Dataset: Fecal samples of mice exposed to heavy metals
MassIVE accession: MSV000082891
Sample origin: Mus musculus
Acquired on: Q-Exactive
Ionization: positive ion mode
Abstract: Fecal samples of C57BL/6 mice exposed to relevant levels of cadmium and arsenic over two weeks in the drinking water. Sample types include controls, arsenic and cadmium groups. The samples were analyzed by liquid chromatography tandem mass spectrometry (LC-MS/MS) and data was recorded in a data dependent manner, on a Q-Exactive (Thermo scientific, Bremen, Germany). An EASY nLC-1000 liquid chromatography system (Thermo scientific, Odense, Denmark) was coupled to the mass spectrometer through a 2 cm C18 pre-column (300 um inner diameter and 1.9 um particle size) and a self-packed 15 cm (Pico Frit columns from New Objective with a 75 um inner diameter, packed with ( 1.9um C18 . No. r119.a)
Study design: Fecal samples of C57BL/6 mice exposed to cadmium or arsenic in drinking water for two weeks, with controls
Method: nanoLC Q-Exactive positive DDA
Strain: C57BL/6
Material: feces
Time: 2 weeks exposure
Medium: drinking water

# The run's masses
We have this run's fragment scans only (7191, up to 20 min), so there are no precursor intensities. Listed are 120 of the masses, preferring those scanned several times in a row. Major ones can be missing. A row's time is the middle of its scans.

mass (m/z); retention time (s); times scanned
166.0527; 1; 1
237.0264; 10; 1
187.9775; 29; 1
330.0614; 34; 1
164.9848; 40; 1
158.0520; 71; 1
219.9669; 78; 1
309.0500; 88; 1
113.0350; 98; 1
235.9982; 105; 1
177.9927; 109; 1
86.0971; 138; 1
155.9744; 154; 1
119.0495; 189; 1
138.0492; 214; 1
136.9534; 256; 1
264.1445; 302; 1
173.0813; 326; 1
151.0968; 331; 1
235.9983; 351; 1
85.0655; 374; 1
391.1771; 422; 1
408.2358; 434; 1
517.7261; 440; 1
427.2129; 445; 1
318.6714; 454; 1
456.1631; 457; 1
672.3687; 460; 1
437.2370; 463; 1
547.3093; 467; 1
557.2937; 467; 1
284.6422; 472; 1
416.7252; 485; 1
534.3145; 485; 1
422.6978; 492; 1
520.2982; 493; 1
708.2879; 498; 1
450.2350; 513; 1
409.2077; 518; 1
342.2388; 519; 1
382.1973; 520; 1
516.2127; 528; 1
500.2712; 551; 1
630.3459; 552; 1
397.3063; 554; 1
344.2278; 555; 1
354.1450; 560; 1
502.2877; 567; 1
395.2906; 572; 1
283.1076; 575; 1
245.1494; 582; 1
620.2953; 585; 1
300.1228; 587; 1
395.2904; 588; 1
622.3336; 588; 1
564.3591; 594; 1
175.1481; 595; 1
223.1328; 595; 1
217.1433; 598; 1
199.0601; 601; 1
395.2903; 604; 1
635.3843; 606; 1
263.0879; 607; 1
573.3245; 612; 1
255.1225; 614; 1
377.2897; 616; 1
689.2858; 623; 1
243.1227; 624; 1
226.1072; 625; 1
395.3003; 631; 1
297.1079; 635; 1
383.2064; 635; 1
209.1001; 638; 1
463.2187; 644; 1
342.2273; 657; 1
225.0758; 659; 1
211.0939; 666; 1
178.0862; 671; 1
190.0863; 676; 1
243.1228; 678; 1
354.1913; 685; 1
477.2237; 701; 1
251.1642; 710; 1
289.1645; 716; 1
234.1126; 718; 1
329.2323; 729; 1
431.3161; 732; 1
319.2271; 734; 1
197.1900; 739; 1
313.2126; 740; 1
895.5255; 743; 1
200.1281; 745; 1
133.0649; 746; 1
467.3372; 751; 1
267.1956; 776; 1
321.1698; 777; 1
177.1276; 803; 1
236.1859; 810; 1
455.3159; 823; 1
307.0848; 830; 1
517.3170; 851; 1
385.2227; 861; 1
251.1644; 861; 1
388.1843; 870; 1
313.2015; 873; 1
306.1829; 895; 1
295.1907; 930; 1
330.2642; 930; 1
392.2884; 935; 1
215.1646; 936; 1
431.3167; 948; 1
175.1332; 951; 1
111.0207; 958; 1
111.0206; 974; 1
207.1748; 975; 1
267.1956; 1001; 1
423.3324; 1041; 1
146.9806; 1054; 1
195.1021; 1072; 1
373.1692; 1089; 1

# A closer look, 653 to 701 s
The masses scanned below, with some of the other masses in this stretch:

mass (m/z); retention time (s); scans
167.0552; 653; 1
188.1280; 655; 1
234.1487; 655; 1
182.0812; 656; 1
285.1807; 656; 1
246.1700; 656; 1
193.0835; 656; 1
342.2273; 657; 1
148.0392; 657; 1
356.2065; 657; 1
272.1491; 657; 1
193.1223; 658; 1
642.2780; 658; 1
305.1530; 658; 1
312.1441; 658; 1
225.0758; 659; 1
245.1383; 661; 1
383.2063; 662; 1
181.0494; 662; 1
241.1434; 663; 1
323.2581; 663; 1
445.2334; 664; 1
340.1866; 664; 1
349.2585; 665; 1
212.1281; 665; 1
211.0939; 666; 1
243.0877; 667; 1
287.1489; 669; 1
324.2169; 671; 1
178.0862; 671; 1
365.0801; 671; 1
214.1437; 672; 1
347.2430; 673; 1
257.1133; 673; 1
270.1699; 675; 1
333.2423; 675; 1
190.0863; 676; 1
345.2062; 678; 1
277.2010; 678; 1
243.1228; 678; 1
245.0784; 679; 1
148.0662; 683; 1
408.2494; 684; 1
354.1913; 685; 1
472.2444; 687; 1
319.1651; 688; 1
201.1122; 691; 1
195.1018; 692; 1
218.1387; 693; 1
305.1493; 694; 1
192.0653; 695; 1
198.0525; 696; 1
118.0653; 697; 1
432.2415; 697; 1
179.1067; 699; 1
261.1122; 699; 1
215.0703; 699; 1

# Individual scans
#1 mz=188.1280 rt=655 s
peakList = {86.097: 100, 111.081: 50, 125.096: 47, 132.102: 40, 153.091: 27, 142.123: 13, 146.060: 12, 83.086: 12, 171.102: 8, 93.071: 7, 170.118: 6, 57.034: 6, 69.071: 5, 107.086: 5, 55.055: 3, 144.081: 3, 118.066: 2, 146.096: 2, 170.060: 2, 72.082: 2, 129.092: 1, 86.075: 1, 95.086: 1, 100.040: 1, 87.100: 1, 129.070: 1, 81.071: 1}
Ion formula C9H18NO3+; adduct and structure open. (p = 1.00).
Annotated peaks:
  171.102 C9H15O3+ (NH3 lost)
  170.118 C9H16NO2+ (H2O lost)
  153.091 C9H13O2+ (H2O + NH3 lost)
  142.123 C8H16NO+ (CH2O2 lost)
  132.102 C6H14NO2+ (C3H4O lost)
  125.096 C8H13O+ (CH5NO2 lost)
  111.081 C7H11O+ (C2H7NO2 lost)
  107.086 C8H11+
  93.071 C7H9+
  86.097 C5H12N+
  83.086 C6H11+
  69.071 C5H9+
  57.034 C3H5O+

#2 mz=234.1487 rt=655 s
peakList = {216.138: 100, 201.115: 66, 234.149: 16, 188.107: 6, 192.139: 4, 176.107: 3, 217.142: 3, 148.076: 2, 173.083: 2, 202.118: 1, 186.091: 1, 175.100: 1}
Ion formula C14H20NO2+; adduct and structure open. (p = 1.00). Class: Indoles and derivatives.
Annotated peaks:
  234.149 C14H20NO2+ precursor
  216.138 C14H18NO+ (H2O lost)
  201.115 C13H15NO+•
  188.107 C12H14NO+ (C2H6O lost)

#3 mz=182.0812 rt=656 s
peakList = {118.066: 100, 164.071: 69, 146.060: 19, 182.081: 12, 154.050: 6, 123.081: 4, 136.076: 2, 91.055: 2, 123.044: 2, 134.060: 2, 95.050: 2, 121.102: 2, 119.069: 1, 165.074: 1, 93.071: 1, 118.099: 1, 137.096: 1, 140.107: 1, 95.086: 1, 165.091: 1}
C9H12NO3+; most likely C9H11NO3 as [M+H]+. No structure assigned. (p = 0.99).
Structure candidates for C9H11NO3 [M+H]+, most likely first:
  Threo-3-Phenylserine, NC(C(=O)O)C(O)c1ccccc1 (0.13)
  something else (0.87)
Annotated peaks:
  182.081 C9H12NO3+ precursor
  164.071 C9H10NO2+ (H2O lost)
  154.050 C7H8NO3+ (C2H4 lost)
  146.060 C9H8NO+ (2 H2O lost)
  118.066 C8H8N+ (CH2O2 + H2O lost)

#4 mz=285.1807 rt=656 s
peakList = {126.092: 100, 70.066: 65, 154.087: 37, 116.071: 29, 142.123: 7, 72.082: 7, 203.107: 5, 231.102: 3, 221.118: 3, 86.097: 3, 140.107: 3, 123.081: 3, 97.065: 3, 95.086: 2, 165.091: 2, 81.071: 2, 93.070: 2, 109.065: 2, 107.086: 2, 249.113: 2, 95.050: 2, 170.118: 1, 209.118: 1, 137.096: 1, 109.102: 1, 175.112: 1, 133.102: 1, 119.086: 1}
C14H25N2O4+; most likely C14H24N2O4 as [M+H]+. No structure assigned. (p = 0.99).
Structure candidates for C14H24N2O4 [M+H]+, most likely first:
  CCC(=O)NC(C(=O)N1CCCC1C(=O)O)C(C)CC (in silico) (0.09)
  CCC(=O)NC(CC(C)C)C(=O)N1CCCC1C(=O)O (in silico) (0.04)
  something else (0.87)
Annotated peaks:
  203.107 C13H15O2+
  154.087 C8H12NO2+
  142.123 C8H16NO+
  126.092 C7H12NO+
  116.071 C5H10NO2+
  72.082 C4H10N+
  70.066 C4H8N+

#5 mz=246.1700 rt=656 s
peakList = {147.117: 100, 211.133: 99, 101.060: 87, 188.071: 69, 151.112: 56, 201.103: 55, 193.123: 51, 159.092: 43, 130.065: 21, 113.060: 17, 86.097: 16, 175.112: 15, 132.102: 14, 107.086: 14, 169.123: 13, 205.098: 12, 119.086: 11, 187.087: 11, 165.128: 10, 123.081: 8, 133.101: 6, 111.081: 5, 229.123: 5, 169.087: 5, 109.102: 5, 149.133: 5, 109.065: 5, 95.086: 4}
Tentative composition C12H24NO4+. (p = 0.70).
Annotated peaks:
  211.133 C12H19O3+ (H2O + NH3 lost)
  193.123 C12H17O2+ (2 H2O + NH3 lost)
  175.112 C12H15O+
  169.123 C10H17O2+ (C2H7NO2 lost)
  169.087 C9H13O3+
  165.128 C11H17O+
  151.112 C10H15O+
  149.133 C11H17+
  147.117 C11H15+
  133.101 C10H13+
  123.081 C8H11O+
  119.086 C9H11+
  113.060 C6H9O2+
  111.081 C7H11O+
  109.102 C8H13+
  109.065 C7H9O+
  107.086 C8H11+
  101.060 C5H9O2+
  95.086 C7H11+

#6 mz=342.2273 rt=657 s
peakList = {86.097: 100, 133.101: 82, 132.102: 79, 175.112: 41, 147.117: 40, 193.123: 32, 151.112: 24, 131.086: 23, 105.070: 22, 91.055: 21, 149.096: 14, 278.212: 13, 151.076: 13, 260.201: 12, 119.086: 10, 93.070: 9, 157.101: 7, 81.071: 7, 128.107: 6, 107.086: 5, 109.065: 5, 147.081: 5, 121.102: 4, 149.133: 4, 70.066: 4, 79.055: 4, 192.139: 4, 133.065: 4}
C18H32NO5+; most likely C18H31NO5 as [M+H]+. No structure assigned. (p = 0.98).
Annotated peaks:
  278.212 C17H28NO2+ (CH2O2 + H2O lost)
  260.201 C17H26NO+
  193.123 C12H17O2+
  175.112 C12H15O+
  157.101 C12H13+
  151.112 C10H15O+
  151.076 C9H11O2+
  149.133 C11H17+
  149.096 C10H13O+
  147.117 C11H15+
  147.081 C10H11O+
  133.101 C10H13+
  132.102 C6H14NO2+
  131.086 C10H11+
  128.107 C7H14NO+
  121.102 C9H13+
  119.086 C9H11+
  109.065 C7H9O+
  107.086 C8H11+
  105.070 C8H9+
  93.070 C7H9+
  91.055 C7H7+
  86.097 C5H12N+
  81.071 C6H9+
  79.055 C6H7+
  70.066 C4H8N+

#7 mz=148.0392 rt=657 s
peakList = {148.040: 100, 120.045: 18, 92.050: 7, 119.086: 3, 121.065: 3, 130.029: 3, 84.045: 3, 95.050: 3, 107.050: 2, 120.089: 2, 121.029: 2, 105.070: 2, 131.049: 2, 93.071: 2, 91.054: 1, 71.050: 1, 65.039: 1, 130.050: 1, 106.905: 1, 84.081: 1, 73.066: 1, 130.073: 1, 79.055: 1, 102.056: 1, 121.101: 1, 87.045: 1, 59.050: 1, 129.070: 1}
Ion formula C8H6NO2+; adduct and structure open. (p = 0.94).
Annotated peaks:
  148.040 C8H6NO2+ precursor
  121.029 C7H5O2+ (HCN lost)
  120.045 C7H6NO+ (CO lost)
  92.050 C6H6N+ (C2O2 lost)
  65.039 C5H5+ (C3HNO2 lost)

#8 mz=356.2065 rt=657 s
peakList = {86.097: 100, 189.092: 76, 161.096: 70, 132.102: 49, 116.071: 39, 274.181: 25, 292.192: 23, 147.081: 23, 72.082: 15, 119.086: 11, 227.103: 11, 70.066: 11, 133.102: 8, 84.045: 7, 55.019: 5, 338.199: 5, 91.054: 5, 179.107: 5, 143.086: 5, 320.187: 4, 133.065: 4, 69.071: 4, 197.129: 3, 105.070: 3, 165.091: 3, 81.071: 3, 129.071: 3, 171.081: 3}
Ion formula C18H30NO6+; adduct and structure open. (p = 0.99).
Annotated peaks:
  338.199 C18H28NO5+ (H2O lost)
  320.187 C18H26NO4+ (2 H2O lost)
  292.192 C17H26NO3+ (CH2O2 + H2O lost)
  274.181 C17H24NO2+
  189.092 C12H13O2+
  179.107 C11H15O2+
  161.096 C11H13O+
  147.081 C10H11O+
  143.086 C11H11+
  133.102 C10H13+
  132.102 C6H14NO2+
  119.086 C9H11+
  116.071 C5H10NO2+
  91.054 C7H7+
  86.097 C5H12N+
  84.045 C4H6NO+
  72.082 C4H10N+
  70.066 C4H8N+
  55.019 C3H3O+

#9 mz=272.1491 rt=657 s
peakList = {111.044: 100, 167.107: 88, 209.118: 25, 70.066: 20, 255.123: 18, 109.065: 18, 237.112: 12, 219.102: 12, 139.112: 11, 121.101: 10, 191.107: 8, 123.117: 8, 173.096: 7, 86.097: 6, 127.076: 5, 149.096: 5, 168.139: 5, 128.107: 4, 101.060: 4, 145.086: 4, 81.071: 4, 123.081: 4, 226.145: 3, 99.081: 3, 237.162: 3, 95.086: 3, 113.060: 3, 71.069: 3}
Ion formula C13H22NO5+; adduct and structure open. (p = 1.00).
Annotated peaks:
  255.123 C13H19O5+ (NH3 lost)
  237.112 C13H17O4+ (H2O + NH3 lost)
  219.102 C13H15O3+ (2 H2O + NH3 lost)
  209.118 C12H17O3+ (CH5NO2 lost)
  191.107 C12H15O2+
  173.096 C12H13O+
  168.139 C10H18NO+
  167.107 C10H15O2+
  149.096 C10H13O+
  145.086 C7H13O3+
  139.112 C9H15O+
  127.076 C7H11O2+
  123.117 C9H15+
  121.101 C9H13+
  111.044 C6H7O2+
  109.065 C7H9O+
  101.060 C5H9O2+

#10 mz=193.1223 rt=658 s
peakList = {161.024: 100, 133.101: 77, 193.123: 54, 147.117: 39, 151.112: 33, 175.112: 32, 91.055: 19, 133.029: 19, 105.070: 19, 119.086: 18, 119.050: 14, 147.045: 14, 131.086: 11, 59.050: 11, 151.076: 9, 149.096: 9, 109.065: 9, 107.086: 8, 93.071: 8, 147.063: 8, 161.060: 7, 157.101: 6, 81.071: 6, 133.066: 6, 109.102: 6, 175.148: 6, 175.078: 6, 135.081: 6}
Ion formula C12H17O2+; adduct and structure open. (p = 1.00).
Structure candidates, most likely first:
  Jasmonic acid, CCC=CCC1C(=O)CCC1CC(=O)O as [M+H-H2O]+ (0.49)
  C=C(C)C1C=CC2(C)OC(=O)CC2C1 as [M+H]+ (0.03)
  something else (0.48)
Annotated peaks:
  193.123 C12H17O2+ precursor
  175.112 C12H15O+ (H2O lost)
  157.101 C12H13+ (2 H2O lost)
  151.112 C10H15O+ (C2H2O lost)
  151.076 C9H11O2+ (C3H6 lost)
  149.096 C10H13O+ (C2H4O lost)
  147.117 C11H15+ (CH2O2 lost)
  135.081 C9H11O+ (C3H6O lost)
  133.101 C10H13+ (C2H4O2 lost)
  133.066 C9H9O+ (C3H8O lost)
  131.086 C10H11+ (C2H6O2 lost)
  119.086 C9H11+ (C3H6O2 lost)
  119.050 C8H7O+ (C4H10O lost)
  109.102 C8H13+ (C4H4O2 lost)
  109.065 C7H9O+ (C5H8O lost)
  107.086 C8H11+ (C4H6O2 lost)
  105.070 C8H9+ (C4H8O2 lost)
  93.071 C7H9+
  91.055 C7H7+
  81.071 C6H9+
  59.050 C3H7O+

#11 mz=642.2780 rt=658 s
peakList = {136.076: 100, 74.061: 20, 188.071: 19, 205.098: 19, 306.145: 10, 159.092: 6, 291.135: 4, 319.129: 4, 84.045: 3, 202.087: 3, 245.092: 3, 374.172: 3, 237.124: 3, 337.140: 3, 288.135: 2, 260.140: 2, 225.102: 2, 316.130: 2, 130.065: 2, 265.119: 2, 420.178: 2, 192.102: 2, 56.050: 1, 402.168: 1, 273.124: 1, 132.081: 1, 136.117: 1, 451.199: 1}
Ion formula C31H40N5O10+; adduct and structure open. (p = 0.99). Class: Carboxylic acids and derivatives.
Annotated peaks:
  306.145 C15H20N3O4+
  205.098 C11H13N2O2+
  188.071 C11H10NO2+
  159.092 C10H11N2+
  136.076 C8H10NO+
  74.061 C3H8NO+

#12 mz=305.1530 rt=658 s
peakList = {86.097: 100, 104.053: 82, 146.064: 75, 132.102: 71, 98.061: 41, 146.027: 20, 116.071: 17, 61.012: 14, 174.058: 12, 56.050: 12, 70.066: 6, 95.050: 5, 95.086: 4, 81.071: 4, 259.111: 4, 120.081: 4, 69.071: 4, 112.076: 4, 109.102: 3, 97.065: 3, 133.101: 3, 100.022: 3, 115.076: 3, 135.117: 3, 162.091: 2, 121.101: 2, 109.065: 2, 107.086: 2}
Tentatively N-acetyl-methionyl-leucine, CSCCC(NC(C)=O)C(=O)NC(CC(C)C)C(=O)O or a related isomer (C13H24N2O4S, [M+H]+). (p = 0.51).
Structure candidates for C13H24N2O4S [M+H]+, most likely first:
  N-acetyl-methionyl-leucine, CSCCC(NC(C)=O)C(=O)NC(CC(C)C)C(=O)O (0.34)
  N-acetyl-methionyl-isoleucine, CCC(C)C(NC(=O)C(CCSC)NC(C)=O)C(=O)O (0.10)
  something else (0.56)
Annotated peaks:
  259.111 C11H19N2O3S+ (C2H6O lost)
  174.058 C7H12NO2S+
  146.064 C6H12NOS+
  146.027 C5H8NO2S+
  132.102 C6H14NO2+
  120.081 C8H10N+
  116.071 C5H10NO2+
  104.053 C4H10NS+
  98.061 C5H8NO+
  95.086 C7H11+
  95.050 C6H7O+
  86.097 C5H12N+
  81.071 C6H9+
  70.066 C4H8N+
  69.071 C5H9+
  61.012 C2H5S+
  56.050 C3H6N+

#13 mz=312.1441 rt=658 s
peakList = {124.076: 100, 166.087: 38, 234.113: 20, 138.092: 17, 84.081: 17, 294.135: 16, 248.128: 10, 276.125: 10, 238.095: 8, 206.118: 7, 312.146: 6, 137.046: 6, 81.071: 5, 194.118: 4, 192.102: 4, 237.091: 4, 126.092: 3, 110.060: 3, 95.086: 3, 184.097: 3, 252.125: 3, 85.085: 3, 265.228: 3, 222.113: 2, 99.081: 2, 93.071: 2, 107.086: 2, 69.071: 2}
Ion formula C15H22NO6+; adduct and structure open. (p = 0.99).
Annotated peaks:
  312.146 C15H22NO6+ precursor
  294.135 C15H20NO5+ (H2O lost)
  276.125 C15H18NO4+ (2 H2O lost)
  248.128 C14H18NO3+ (CH2O2 + H2O lost)
  234.113 C13H16NO3+ (C2H6O3 lost)
  206.118 C12H16NO2+
  194.118 C11H16NO2+
  192.102 C11H14NO2+
  166.087 C9H12NO2+
  138.092 C8H12NO+
  137.046 C4H9O5+
  124.076 C7H10NO+
  84.081 C5H10N+
  81.071 C6H9+

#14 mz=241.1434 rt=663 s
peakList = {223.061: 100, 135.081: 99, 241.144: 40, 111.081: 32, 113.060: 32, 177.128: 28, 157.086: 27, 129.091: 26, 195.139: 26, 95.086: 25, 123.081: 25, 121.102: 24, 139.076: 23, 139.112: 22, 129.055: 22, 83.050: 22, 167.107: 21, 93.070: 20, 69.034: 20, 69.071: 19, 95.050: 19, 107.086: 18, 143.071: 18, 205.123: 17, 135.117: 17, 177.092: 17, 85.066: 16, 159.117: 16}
C13H21O4+; most likely C13H20O4 as [M+H]+. No structure assigned. (p = 0.81).
Annotated peaks:
  241.144 C13H21O4+ precursor
  205.123 C13H17O2+ (2 H2O lost)
  195.139 C12H19O2+ (CH2O2 lost)
  177.128 C12H17O+ (CH2O2 + H2O lost)
  177.092 C11H13O2+
  167.107 C10H15O2+ (C3H6O2 lost)
  159.117 C12H15+
  157.086 C8H13O3+ (C5H8O lost)
  143.071 C7H11O3+ (C6H10O lost)
  139.112 C9H15O+
  139.076 C8H11O2+
  135.117 C10H15+
  135.081 C9H11O+
  129.091 C7H13O2+
  129.055 C6H9O3+
  123.081 C8H11O+
  121.102 C9H13+
  113.060 C6H9O2+
  111.081 C7H11O+
  107.086 C8H11+
  95.086 C7H11+
  95.050 C6H7O+
  93.070 C7H9+
  85.066 C5H9O+
  83.050 C5H7O+
  69.071 C5H9+
  69.034 C4H5O+

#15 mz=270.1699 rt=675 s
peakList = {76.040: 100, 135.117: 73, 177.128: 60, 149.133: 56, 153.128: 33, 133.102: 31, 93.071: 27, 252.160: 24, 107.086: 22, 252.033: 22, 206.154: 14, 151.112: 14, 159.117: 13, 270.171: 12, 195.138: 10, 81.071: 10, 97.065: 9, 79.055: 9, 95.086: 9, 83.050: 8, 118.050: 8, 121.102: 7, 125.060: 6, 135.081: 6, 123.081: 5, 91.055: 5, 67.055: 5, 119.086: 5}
C14H24NO4+; most likely C14H23NO4 as [M+H]+. No structure assigned. (p = 0.70).
Structure candidates for C14H23NO4 [M+H]+, most likely first:
  CCCCCC1C(=O)CCC1CC(=O)NCC(=O)O (in silico) (0.12)
  something else (0.88)
Annotated peaks:
  270.171 C14H24NO4+ precursor
  252.160 C14H22NO3+ (H2O lost)
  206.154 C13H20NO+ (CH2O2 + H2O lost)
  195.138 C12H19O2+ (C2H5NO2 lost)
  177.128 C12H17O+ (C2H7NO3 lost)
  159.117 C12H15+
  153.128 C10H17O+
  151.112 C10H15O+
  149.133 C11H17+
  135.117 C10H15+
  135.081 C9H11O+
  133.102 C10H13+
  125.060 C7H9O2+
  123.081 C8H11O+
  121.102 C9H13+
  119.086 C9H11+
  118.050 C4H8NO3+
  107.086 C8H11+
  97.065 C6H9O+
  95.086 C7H11+
  93.071 C7H9+
  91.055 C7H7+
  83.050 C5H7O+
  81.071 C6H9+
  79.055 C6H7+
  76.040 C2H6NO2+
  67.055 C5H7+

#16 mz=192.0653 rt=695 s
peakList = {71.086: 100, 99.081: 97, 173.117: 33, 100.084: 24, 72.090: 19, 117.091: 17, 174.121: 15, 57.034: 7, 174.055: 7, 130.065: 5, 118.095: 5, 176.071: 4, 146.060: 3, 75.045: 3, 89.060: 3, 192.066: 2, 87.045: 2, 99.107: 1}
Tentative composition C10H10NO3+. A better scan would help confirm this. Some main peaks are unassigned, so the spectrum may be mixed.

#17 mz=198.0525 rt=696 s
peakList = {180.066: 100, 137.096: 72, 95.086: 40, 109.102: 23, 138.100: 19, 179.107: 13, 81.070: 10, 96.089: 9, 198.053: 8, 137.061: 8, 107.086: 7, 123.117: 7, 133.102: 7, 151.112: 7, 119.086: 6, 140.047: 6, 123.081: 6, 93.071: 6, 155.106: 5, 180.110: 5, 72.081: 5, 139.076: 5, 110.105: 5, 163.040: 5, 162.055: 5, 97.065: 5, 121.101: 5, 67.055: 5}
Ion formula C10H9NNaO2+; adduct and structure open. This ion alone may not settle the call. Some main peaks are unassigned, so the spectrum may be mixed.

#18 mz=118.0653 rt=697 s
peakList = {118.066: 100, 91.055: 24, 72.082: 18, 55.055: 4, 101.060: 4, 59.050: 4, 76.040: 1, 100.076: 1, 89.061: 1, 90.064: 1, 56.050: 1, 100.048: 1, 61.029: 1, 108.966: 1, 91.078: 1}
Ion formula C8H8N+; adduct and structure open.

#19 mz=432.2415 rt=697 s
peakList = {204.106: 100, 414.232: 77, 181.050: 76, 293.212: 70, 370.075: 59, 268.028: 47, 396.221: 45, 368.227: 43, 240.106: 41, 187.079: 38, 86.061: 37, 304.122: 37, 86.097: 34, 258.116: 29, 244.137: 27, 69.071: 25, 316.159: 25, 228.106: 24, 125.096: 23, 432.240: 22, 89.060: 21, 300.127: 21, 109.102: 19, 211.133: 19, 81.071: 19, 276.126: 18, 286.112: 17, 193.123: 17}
C21H38NO6S+; most likely C21H37NO6S as [M+H]+. No structure assigned. (p = 0.86).
Annotated peaks:
  432.240 C21H38NO6S+ precursor
  414.232 C21H36NO5S+ (H2O lost)
  396.221 C21H34NO4S+ (2 H2O lost)
  368.227 C20H34NO3S+ (CH2O2 + H2O lost)
  316.159 C15H26NO4S+
  304.122 C13H22NO5S+
  300.127 C14H22NO4S+
  293.212 C18H29O3+
  286.112 C13H20NO4S+
  276.126 C12H22NO4S+
  258.116 C12H20NO3S+
  244.137 C12H22NO2S+
  240.106 C12H18NO2S+
  228.106 C11H18NO2S+
  204.106 C9H18NO2S+
  193.123 C12H17O2+
  187.079 C9H15O2S+
  181.050 C9H9O4+
  125.096 C8H13O+
  109.102 C8H13+
  86.097 C5H12N+
  86.061 C4H8NO+
  81.071 C6H9+
  69.071 C5H9+

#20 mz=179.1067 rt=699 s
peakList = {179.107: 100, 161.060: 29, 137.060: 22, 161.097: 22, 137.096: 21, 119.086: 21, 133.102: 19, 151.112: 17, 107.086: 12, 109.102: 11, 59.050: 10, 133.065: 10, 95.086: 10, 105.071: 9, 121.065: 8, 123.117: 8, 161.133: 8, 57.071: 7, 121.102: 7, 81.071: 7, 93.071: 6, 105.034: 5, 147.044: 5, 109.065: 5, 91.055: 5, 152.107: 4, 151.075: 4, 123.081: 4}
Ion formula C11H15O2+; adduct and structure open. (p = 1.00).
Structure candidates for C11H16O3 [M+H-H2O]+, most likely first:
  Loliolide, CC1(C)CC(O)CC2(C)OC(=O)C=C12 (0.12)
  something else (0.88)
Annotated peaks:
  179.107 C11H15O2+ precursor
  161.097 C11H13O+ (H2O lost)
  151.112 C10H15O+ (CO lost)
  151.075 C9H11O2+ (C2H4 lost)
  137.096 C9H13O+ (C2H2O lost)
  137.060 C8H9O2+ (C3H6 lost)
  133.102 C10H13+ (CH2O2 lost)
  133.065 C9H9O+ (C2H6O lost)
  123.117 C9H15+ (C2O2 lost)
  123.081 C8H11O+ (C3H4O lost)
  121.102 C9H13+ (C2H2O2 lost)
  121.065 C8H9O+ (C3H6O lost)
  119.086 C9H11+ (C2H4O2 lost)
  109.102 C8H13+ (C3H2O2 lost)
  109.065 C7H9O+ (C4H6O lost)
  107.086 C8H11+ (C3H4O2 lost)
  105.071 C8H9+ (C3H6O2 lost)
  105.034 C7H5O+ (C4H10O lost)
  95.086 C7H11+ (C4H4O2 lost)
  93.071 C7H9+ (C4H6O2 lost)
  91.055 C7H7+ (C4H8O2 lost)
  81.071 C6H9+ (C5H6O2 lost)
  59.050 C3H7O+
  57.071 C4H9+

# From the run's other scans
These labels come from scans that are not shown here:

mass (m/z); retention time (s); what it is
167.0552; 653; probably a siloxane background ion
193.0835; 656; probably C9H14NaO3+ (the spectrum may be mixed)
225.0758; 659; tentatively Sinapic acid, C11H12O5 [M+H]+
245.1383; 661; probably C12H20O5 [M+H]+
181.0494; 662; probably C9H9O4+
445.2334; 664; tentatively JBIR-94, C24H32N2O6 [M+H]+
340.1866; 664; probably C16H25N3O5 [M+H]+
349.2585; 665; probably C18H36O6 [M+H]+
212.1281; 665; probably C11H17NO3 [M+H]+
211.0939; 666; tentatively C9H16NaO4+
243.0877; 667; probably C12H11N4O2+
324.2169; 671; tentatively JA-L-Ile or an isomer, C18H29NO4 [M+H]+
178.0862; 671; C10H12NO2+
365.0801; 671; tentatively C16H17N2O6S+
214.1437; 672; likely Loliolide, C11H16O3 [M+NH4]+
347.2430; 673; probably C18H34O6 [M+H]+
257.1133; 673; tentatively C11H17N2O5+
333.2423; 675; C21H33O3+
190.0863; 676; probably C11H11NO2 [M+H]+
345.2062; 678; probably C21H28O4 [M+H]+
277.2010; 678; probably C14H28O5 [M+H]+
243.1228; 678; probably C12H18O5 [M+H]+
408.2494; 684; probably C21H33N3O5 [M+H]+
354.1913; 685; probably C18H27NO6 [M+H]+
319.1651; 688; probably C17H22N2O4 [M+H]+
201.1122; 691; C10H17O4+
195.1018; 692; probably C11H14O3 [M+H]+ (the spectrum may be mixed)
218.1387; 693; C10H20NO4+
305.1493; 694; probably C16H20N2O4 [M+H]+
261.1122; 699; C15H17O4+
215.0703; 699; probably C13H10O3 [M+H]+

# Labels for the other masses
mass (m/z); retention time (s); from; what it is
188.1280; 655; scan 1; C9H18NO3+
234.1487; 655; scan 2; C14H20NO2+
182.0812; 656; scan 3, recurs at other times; probably C9H11NO3 [M+H]+ (perhaps background, or a peak's tail)
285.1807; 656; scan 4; probably C14H24N2O4 [M+H]+
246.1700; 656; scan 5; tentatively C12H24NO4+
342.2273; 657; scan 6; probably C18H31NO5 [M+H]+
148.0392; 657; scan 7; C8H6NO2+
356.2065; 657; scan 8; C18H30NO6+
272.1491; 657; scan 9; C13H22NO5+
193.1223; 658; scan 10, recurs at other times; C12H17O2+ (perhaps background, or a peak's tail)
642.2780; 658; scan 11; C31H40N5O10+
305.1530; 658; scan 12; tentatively N-acetyl-methionyl-leucine or an isomer, C13H24N2O4S [M+H]+
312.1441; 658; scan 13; C15H22NO6+
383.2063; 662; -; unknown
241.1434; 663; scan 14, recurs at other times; probably C13H20O4 [M+H]+ (perhaps background, or a peak's tail)
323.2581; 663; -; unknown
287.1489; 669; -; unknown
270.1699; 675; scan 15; probably C14H23NO4 [M+H]+
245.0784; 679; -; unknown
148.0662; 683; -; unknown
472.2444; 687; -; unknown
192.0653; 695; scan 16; tentatively C10H10NO3+ (the spectrum may be mixed)
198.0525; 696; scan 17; probably C10H9NNaO2+ (the spectrum may be mixed)
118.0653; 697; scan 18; probably C8H8N+
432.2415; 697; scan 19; probably C21H37NO6S [M+H]+
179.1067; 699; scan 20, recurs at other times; C11H15O2+ (perhaps background, or a peak's tail)